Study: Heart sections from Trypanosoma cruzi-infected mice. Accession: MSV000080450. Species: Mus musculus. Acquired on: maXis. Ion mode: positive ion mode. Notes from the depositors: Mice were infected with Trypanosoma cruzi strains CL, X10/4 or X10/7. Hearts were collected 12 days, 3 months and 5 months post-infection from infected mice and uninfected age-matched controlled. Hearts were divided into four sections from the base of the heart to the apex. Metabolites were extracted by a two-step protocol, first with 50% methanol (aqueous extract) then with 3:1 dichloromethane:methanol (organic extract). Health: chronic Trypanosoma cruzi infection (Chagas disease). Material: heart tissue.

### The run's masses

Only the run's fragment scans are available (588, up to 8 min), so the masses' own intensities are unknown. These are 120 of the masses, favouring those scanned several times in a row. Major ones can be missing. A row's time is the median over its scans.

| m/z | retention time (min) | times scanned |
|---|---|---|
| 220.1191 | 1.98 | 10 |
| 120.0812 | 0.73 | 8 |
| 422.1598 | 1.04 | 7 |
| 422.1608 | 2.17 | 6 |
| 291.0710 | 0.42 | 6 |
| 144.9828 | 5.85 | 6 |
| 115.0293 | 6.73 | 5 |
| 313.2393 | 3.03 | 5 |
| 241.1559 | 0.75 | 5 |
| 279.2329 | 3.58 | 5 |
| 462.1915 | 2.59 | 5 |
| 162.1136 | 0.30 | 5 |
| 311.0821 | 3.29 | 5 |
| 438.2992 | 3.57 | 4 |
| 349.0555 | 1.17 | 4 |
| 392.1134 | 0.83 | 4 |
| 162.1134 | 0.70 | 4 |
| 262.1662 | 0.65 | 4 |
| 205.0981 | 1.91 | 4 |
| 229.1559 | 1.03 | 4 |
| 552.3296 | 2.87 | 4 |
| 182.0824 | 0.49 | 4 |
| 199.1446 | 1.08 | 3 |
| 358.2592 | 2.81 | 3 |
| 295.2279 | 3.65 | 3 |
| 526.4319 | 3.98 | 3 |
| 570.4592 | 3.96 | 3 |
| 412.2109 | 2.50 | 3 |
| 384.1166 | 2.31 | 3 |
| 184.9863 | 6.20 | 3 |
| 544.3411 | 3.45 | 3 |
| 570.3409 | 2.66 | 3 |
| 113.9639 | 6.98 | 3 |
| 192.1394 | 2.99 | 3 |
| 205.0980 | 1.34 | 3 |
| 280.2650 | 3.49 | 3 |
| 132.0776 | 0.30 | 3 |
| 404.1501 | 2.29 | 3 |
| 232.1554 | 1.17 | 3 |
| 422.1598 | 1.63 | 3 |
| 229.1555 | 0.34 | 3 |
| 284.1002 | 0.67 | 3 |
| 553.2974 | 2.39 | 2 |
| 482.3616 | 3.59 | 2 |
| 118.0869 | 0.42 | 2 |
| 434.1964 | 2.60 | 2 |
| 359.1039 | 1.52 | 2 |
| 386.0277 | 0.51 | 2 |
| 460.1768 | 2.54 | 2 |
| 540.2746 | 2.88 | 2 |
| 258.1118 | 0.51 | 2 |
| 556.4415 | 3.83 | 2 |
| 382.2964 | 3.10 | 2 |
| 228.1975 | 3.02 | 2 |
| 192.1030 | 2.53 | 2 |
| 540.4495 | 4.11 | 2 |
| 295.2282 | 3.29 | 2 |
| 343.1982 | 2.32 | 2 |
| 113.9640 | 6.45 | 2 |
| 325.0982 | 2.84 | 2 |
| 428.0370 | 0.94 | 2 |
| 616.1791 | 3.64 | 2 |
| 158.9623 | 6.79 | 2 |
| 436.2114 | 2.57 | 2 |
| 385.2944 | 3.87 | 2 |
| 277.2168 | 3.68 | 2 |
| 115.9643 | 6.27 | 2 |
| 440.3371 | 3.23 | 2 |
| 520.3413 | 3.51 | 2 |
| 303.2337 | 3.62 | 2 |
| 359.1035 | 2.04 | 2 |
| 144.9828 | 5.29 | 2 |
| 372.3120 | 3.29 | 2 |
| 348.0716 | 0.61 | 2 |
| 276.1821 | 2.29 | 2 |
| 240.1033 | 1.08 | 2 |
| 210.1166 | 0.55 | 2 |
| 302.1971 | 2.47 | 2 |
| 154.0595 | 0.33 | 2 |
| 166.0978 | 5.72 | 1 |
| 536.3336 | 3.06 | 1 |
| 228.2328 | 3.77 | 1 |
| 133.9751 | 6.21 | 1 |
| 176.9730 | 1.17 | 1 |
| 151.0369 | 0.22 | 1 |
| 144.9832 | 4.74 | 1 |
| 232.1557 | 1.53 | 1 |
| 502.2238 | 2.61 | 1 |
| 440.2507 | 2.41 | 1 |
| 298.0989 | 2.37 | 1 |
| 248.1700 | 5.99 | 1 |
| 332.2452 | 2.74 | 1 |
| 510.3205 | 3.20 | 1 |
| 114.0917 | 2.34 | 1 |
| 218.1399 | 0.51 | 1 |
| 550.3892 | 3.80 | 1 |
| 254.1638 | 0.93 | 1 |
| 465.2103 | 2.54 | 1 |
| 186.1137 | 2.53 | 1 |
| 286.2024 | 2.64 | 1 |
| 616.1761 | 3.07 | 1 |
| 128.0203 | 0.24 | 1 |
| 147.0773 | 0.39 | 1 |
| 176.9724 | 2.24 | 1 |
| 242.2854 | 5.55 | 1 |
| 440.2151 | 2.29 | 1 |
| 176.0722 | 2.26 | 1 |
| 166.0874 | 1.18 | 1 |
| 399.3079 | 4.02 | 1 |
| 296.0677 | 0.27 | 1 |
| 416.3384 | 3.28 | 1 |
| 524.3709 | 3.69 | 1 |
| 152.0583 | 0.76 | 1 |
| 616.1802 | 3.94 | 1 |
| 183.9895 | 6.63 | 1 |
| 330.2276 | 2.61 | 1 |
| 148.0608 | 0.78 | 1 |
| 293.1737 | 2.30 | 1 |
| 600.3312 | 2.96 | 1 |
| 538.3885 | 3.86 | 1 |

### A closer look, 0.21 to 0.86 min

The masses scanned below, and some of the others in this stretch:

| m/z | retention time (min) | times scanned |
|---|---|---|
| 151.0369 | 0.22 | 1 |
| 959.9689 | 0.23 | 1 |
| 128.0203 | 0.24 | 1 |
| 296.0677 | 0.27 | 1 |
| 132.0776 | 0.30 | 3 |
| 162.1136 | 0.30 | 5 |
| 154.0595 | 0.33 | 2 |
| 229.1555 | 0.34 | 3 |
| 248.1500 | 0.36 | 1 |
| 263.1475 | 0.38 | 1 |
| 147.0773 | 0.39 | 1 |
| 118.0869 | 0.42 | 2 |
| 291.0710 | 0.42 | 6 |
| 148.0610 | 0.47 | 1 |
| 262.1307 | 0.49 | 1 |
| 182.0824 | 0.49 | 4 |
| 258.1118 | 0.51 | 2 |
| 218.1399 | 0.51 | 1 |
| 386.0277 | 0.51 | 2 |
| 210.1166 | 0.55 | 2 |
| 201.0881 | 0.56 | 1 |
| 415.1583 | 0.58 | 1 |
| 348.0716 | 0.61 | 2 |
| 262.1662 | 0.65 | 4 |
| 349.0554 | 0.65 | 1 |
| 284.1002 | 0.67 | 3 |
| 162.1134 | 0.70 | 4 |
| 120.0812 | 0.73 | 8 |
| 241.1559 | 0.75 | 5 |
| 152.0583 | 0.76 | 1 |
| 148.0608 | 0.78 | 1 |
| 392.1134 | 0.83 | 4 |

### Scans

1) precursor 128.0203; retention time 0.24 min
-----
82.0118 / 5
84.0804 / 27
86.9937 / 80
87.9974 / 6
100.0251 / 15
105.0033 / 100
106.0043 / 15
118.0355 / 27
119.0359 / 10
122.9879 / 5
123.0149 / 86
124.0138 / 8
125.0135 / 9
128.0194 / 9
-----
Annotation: Likely magnesium adduct ion: MgC3H6NO3+.

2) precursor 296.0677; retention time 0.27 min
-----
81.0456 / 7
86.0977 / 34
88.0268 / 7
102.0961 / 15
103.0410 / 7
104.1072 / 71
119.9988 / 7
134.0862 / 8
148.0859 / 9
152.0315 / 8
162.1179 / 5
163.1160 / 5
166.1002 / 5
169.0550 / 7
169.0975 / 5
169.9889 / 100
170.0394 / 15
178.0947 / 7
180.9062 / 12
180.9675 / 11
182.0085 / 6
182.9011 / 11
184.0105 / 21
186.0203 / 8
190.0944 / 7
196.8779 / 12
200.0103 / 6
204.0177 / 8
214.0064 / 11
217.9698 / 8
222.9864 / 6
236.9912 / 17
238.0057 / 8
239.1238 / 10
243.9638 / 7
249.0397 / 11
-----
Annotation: [M+K]+ of C8H20NO6P, probably Glycero-3-phosphocholine, C[N+](C)(C)CCOP(=O)([O-])OCC(O)CO. Likely class: Glycerophospholipids. This scan alone may not settle the call.
Candidates for C8H20NO6P [M+K]+, with the chance of each: Glycero-3-phosphocholine, C[N+](C)(C)CCOP(=O)([O-])OCC(O)CO 0.84; other 0.16
Assigned peaks: 236.9912 C5H11KO6P+ (piece *CCOP(=O)([O-])OCC(O)CO); 204.0177 C5H12KNO3P+; 180.9675 C2H7KO5P+; 169.0975 C6H18O3P+; 104.1072 C5H14NO+ choline; 86.0977 C5H12N+

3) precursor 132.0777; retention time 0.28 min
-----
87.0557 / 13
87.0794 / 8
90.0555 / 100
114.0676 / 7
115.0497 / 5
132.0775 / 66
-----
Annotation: Creatine, C4H9N3O2, [M+H]+, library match (level 2). SMILES CN(CC(=O)O)C(=N)N. (Organic acids and derivatives / Carboxylic acids and derivatives).
Assigned peaks: 132.0775 precursor; 115.0497 C4H7N2O2+; 114.0676 C4H8N3O+; 90.0555 C3H8NO2+; 87.0557 C3H7N2O+

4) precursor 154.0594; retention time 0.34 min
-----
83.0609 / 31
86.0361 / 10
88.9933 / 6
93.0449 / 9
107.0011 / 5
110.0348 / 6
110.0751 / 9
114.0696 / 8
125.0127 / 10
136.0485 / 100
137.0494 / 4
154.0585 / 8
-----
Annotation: Comes out with scan 3, and the two masses fit one molecule, C4H9N3O2, as [M+H]+ there and [M+Na]+ here. So this ion is probably C4H9N3NaO2+.
Candidates for C4H9N3O2 [M+Na]+, with the chance of each: Creatine, CN(CC(=O)O)C(=N)N 0.28; other 0.72
Assigned peaks: 154.0585 precursor; 136.0485 C4H7N3NaO+; 83.0609 C4H7N2+

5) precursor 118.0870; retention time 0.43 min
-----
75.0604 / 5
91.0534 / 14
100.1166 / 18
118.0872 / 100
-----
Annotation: Best ion formula, uncertain: C5H12NO2+.

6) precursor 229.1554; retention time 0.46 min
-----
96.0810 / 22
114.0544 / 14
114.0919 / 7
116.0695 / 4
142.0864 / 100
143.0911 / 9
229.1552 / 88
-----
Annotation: Tentatively Tmap, CC(C(=O)N1CCCC1C(=O)[O-])[N+](C)(C)C (C11H21N2O3, [M]+).
Candidates, with the chance of each: Tmap, CC(C(=O)N1CCCC1C(=O)[O-])[N+](C)(C)C as [M]+ 0.69; C[N+](C)(C)CCC(=O)N1CCCC1C(=O)O as [M]+ (in silico) 0.03; other 0.28
Assigned peaks: 229.1552 precursor; 142.0864 C7H12NO2+; 116.0695 C5H10NO2+; 114.0919 C6H12NO+; 114.0544 C5H8NO2+; 96.0810 C6H10N+

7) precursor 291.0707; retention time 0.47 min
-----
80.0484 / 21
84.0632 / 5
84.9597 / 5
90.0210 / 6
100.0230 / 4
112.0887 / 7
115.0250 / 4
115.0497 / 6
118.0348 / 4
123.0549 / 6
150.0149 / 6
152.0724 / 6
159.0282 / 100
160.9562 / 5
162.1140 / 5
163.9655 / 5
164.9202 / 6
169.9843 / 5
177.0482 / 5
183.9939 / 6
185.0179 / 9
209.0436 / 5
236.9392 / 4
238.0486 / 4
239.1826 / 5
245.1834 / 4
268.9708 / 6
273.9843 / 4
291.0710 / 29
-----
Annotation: Tentatively Inosine, O=c1nc[nH]c2c1ncn2C1OC(CO)C(O)C1O (C10H12N4O5, [M+Na]+). Likely class: Purine nucleosides. This scan alone may not settle the call.
Candidates for C10H12N4O5 [M+Na]+, with the chance of each: Inosine, O=c1nc[nH]c2c1ncn2C1OC(CO)C(O)C1O 0.67; Allopurinol riboside, OCC1OC(n2ncc3c(O)ncnc32)C(O)C1O 0.03; other 0.30
Assigned peaks: 291.0710 precursor; 169.9843 C4N3O5+; 159.0282 C5H4N4NaO+; 123.0549 C6H7N2O+; 115.0497 C4H7N2O2+

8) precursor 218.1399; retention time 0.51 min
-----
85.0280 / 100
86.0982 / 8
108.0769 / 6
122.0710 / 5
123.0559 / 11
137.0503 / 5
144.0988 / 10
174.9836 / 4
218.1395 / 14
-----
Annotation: Best ion formula, uncertain: C10H20NO4+.
Assigned peaks: 218.1395 precursor; 85.0280 C4H5O2+

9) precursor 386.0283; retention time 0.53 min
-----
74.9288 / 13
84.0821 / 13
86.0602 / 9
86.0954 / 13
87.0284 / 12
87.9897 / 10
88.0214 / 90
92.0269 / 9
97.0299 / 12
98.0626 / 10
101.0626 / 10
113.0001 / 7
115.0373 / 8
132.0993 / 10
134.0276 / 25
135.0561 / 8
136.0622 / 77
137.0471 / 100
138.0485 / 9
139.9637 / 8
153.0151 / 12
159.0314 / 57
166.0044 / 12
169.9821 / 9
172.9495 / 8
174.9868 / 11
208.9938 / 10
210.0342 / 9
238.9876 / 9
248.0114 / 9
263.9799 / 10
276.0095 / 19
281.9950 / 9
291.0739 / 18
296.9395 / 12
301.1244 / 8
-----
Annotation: Likely adenosine 5'-monophosphate, Nc1ncnc2c1ncn2C1OC(COP(=O)(O)O)C(O)C1O or a close isomer (C10H14N5O7P, [M+K]+). Another ion of the same compound would help confirm this.
Assigned peaks: 97.0299 C5H5O2+; 86.0954 C5H12N+; 86.0602 C4H8NO+; 84.0821 C5H10N+

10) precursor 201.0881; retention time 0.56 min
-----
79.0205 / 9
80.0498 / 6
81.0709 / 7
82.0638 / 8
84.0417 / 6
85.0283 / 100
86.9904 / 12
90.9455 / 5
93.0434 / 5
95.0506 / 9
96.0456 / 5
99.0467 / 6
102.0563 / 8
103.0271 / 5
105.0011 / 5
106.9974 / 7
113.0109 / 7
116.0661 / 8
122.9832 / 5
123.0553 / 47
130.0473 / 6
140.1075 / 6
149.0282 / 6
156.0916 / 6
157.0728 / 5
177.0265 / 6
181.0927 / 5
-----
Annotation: Best ion formula, uncertain: C8H13N2O4+.
Assigned peaks: 123.0553 C6H7N2O+; 102.0563 C4H8NO2+; 96.0456 C5H6NO+; 95.0506 C6H7O+; 93.0434 C5H5N2+; 85.0283 C4H5O2+; 82.0638 C5H8N+; 81.0709 C6H9+; 80.0498 C5H6N+

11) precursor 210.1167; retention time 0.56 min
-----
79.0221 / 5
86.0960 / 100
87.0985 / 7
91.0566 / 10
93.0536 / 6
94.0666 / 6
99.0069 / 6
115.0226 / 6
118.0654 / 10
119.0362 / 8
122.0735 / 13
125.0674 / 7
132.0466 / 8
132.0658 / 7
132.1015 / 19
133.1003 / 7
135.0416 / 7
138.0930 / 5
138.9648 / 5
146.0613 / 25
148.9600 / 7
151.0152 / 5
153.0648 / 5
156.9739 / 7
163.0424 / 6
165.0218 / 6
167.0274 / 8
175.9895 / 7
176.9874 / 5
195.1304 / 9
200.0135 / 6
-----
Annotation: Best ion formula, uncertain: C8H20NO3S+.
Assigned peaks: 132.1015 C6H14NO2+; 132.0658 C5H10NO3+; 132.0466 C5H10NOS+; 115.0226 C5H7OS+; 94.0666 C6H8N+; 93.0536 C3H9O3+; 91.0566 C4H11S+; 86.0960 C5H12N+; 79.0221 C2H7OS+

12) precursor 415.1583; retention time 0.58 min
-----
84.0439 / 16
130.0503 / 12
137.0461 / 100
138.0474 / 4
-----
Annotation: Fragments with one fitting formula: 130.0503 C5H8NO3+.

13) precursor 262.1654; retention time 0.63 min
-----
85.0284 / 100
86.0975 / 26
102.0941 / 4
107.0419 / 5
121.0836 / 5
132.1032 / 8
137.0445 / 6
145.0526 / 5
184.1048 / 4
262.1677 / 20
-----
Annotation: Ion C12H24NO5+, likely [M+H]+ of C12H23NO5; structure open. This scan alone may not settle the call.
Assigned peaks: 262.1677 precursor; 137.0445 C4H9O5+; 132.1032 C6H14NO2+; 86.0975 C5H12N+; 85.0284 C4H5O2+

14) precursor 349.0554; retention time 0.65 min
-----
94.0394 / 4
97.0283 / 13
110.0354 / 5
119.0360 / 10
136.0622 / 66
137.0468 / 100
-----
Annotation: Tentatively Inosine-5'-monophosphate, O=c1nc[nH]c2c1ncn2C1OC(COP(=O)(O)O)C(O)C1O (C10H13N4O8P, [M+H]+). Likely class: Purine nucleotides.
Candidates for C10H13N4O8P [M+H]+, with the chance of each: Inosine-5'-monophosphate, O=c1nc[nH]c2c1ncn2C1OC(COP(=O)(O)O)C(O)C1O 0.66; other 0.34
Assigned peaks: 97.0283 C5H5O2+; 94.0394 C4H4N3+

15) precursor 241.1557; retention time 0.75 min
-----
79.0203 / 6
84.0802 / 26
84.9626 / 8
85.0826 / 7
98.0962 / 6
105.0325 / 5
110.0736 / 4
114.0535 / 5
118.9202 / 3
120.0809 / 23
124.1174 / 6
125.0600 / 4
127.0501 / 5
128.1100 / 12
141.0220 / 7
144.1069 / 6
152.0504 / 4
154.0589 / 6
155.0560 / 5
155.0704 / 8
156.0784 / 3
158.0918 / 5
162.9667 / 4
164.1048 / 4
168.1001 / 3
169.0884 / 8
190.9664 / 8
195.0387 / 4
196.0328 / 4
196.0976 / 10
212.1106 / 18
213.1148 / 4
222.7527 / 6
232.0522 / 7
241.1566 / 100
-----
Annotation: Best ion formula, uncertain: C12H21N2O3+. This scan alone may not settle the call.

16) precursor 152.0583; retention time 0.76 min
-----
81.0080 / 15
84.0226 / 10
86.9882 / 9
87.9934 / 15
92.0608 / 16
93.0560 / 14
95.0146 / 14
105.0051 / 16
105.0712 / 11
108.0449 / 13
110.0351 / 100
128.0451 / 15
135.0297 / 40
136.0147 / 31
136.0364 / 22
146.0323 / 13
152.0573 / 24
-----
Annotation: Composition C5H6N5O+; not identified further. Much of the strong signal is not assigned to this ion.

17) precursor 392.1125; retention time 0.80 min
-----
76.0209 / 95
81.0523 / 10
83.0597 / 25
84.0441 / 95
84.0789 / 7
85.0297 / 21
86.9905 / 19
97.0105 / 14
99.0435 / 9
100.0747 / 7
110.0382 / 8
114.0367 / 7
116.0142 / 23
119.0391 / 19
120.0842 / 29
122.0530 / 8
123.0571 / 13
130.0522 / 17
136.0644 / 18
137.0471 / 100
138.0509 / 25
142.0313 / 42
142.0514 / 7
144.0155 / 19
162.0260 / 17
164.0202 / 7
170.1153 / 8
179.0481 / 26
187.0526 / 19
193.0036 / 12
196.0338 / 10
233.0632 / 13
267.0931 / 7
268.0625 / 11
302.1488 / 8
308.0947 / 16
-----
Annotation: Fragments with one fitting formula: 85.0297 C4H5O2+. Tentative formulas, best first: C14H22N3O8S+ 0.09.

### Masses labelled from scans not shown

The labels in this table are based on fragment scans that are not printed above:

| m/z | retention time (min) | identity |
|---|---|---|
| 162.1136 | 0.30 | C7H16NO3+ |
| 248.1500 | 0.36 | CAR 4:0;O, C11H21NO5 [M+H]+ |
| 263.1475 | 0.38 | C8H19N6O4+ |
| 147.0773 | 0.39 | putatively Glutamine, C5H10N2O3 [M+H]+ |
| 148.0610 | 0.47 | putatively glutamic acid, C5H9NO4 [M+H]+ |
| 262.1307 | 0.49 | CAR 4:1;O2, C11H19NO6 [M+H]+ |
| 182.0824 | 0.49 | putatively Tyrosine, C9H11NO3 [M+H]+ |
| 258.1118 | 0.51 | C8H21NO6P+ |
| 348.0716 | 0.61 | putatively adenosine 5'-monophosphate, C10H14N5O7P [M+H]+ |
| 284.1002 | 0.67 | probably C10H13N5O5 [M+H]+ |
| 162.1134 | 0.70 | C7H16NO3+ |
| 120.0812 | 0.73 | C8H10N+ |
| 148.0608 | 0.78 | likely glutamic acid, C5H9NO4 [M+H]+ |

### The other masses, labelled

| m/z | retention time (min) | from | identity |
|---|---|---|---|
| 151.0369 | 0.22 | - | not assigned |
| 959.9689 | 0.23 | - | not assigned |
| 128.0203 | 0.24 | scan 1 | probably a magnesium adduct ion |
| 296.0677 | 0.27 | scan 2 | likely Glycero-3-phosphocholine, C8H20NO6P [M+K]+ |
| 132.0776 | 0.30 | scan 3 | putatively Creatine, C4H9N3O2 [M+H]+ |
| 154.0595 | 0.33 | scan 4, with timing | probably [M+Na]+ of the molecule that gives 132.0776 (putatively Creatine) |
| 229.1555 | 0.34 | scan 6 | tentatively Tmap, C11H21N2O3 [M]+ |
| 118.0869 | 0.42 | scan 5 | tentatively C5H12NO2+ |
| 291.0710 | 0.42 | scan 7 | tentatively Inosine, C10H12N4O5 [M+Na]+ |
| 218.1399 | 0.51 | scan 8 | tentatively C10H20NO4+ |
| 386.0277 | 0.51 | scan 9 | likely adenosine 5'-monophosphate or an isomer, C10H14N5O7P [M+K]+ |
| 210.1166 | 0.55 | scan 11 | tentatively C8H20NO3S+ |
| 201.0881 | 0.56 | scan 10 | tentatively C8H13N2O4+ |
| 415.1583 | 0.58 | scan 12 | not assigned |
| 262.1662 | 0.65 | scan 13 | probably C12H23NO5 [M+H]+ |
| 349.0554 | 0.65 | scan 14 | tentatively Inosine-5'-monophosphate, C10H13N4O8P [M+H]+ |
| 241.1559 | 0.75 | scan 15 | tentatively C12H21N2O3+ |
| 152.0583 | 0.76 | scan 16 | probably C5H6N5O+ (the spectrum may be mixed) |
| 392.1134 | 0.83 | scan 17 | not assigned |

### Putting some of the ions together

- At 0.30 min, 2 masses probably come from one molecule, putatively Creatine (C4H9N3O2): 132.0776 [M+H]+ and 154.0595 [M+Na]+.